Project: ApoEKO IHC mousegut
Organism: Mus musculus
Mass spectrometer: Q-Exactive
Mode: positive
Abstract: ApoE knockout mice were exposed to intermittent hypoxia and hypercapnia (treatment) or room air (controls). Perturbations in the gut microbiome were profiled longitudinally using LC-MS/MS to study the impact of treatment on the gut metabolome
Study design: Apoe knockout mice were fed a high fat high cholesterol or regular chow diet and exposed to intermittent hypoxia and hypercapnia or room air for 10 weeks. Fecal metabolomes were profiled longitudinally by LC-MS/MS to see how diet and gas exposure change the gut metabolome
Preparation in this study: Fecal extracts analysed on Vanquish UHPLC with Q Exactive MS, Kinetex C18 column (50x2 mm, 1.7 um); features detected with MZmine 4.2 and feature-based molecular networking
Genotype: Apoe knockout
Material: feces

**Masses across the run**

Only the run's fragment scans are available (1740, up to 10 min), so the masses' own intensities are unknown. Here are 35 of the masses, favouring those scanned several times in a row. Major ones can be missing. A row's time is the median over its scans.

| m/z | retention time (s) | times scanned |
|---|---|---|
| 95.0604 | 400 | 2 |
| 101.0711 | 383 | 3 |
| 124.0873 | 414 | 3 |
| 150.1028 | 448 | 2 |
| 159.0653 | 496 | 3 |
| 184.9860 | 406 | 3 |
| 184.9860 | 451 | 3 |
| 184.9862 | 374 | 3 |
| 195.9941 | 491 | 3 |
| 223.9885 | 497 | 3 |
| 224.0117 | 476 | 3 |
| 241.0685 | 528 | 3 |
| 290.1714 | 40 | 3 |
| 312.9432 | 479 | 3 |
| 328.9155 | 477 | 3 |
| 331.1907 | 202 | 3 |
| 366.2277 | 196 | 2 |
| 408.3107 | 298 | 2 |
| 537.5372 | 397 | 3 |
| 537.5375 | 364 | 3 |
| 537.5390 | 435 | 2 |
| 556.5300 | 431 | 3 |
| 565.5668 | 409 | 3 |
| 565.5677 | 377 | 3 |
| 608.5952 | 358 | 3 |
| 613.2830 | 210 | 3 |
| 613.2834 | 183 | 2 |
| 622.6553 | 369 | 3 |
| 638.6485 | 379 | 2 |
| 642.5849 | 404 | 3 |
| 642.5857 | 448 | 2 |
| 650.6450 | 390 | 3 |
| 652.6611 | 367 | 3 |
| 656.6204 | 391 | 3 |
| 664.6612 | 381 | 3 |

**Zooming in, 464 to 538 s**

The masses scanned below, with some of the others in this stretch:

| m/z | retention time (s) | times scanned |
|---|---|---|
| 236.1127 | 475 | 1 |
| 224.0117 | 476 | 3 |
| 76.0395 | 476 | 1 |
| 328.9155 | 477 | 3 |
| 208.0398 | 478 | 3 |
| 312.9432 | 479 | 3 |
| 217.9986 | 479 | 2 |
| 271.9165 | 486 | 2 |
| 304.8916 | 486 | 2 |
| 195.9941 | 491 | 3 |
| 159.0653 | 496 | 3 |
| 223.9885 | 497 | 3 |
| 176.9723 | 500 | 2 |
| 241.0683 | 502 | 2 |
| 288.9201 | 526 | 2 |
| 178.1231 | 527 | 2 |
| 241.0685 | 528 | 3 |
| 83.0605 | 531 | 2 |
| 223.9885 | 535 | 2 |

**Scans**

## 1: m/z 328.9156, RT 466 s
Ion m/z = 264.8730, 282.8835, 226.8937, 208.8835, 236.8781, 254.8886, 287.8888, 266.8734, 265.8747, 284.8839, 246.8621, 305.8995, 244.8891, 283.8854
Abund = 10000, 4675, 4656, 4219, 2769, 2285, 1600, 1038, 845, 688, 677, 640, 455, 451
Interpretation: Reads as inorganic or metal-containing ion. (p = 0.80)

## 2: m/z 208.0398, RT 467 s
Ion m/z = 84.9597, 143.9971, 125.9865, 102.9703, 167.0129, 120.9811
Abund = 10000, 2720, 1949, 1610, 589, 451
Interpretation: Likely calcium adduct ion: CaC7H10N3O2+. (p = 0.80)

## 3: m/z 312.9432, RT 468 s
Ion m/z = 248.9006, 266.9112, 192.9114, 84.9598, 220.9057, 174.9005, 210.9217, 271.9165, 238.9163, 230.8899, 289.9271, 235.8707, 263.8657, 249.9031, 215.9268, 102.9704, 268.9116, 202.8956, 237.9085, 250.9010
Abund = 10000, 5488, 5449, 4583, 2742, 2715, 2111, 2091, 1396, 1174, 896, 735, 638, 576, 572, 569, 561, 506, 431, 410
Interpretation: Reads as inorganic or metal-containing ion. (p = 0.80)

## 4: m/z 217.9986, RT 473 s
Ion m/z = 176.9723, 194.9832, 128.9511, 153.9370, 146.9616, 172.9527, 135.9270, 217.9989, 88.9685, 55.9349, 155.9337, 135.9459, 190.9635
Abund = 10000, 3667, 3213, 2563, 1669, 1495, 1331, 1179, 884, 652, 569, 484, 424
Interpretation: Reads as inorganic or metal-containing ion. (p = 0.80)

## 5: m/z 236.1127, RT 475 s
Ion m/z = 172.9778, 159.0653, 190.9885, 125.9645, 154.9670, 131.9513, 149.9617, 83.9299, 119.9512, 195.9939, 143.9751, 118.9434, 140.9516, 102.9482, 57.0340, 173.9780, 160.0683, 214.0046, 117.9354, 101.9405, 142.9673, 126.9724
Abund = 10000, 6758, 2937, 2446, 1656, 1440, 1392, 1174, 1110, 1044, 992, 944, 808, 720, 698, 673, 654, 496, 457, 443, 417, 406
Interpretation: Composition C9H18NO6+; not identified further. Some main peaks are unassigned, so the spectrum may be mixed.

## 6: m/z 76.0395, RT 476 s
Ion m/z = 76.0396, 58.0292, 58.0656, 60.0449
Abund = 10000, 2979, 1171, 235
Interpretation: Tentatively Glycine, NCC(=O)O (C2H5NO2, [M+H]+). (p = 0.60). Likely class: Carboxylic acids and derivatives.
Chance of each structure for C2H5NO2 [M+H]+: Glycine, NCC(=O)O (0.60); something else (0.40)
Peak assignments: 58.0292 C2H4NO+ loss of H2O; 76.0396 C2H6NO2+ precursor

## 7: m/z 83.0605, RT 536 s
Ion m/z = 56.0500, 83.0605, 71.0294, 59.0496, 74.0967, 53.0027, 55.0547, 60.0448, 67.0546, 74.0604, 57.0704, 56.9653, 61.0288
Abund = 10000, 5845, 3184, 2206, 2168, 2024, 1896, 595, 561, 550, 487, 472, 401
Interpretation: C4H7N2+; most likely C4H6N2 as [M+H]+. No structure assigned.

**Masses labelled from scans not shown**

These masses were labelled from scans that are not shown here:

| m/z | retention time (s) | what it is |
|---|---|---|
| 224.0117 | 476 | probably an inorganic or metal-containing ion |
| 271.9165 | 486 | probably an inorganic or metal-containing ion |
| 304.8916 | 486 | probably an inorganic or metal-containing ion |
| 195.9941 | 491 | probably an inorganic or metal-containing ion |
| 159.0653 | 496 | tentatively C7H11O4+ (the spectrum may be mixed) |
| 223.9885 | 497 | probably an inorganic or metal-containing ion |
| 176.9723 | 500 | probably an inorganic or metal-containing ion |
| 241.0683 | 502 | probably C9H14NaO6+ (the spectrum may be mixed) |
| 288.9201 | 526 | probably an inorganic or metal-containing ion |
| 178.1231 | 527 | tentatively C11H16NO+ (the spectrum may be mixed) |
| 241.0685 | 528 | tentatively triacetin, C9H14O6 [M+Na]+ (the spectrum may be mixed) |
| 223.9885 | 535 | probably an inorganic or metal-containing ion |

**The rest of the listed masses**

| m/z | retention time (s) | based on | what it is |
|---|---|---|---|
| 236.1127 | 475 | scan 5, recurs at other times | probably C9H18NO6+ (the spectrum may be mixed) (perhaps background, or a peak's tail) |
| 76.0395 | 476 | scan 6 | tentatively Glycine, C2H5NO2 [M+H]+ |
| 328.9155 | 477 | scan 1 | probably an inorganic or metal-containing ion |
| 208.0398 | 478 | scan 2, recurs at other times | probably a calcium adduct ion (perhaps background, or a peak's tail) |
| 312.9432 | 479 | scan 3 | probably an inorganic or metal-containing ion |
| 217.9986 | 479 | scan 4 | probably an inorganic or metal-containing ion |
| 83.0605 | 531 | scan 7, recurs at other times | probably C4H6N2 [M+H]+ (perhaps background, or a peak's tail) |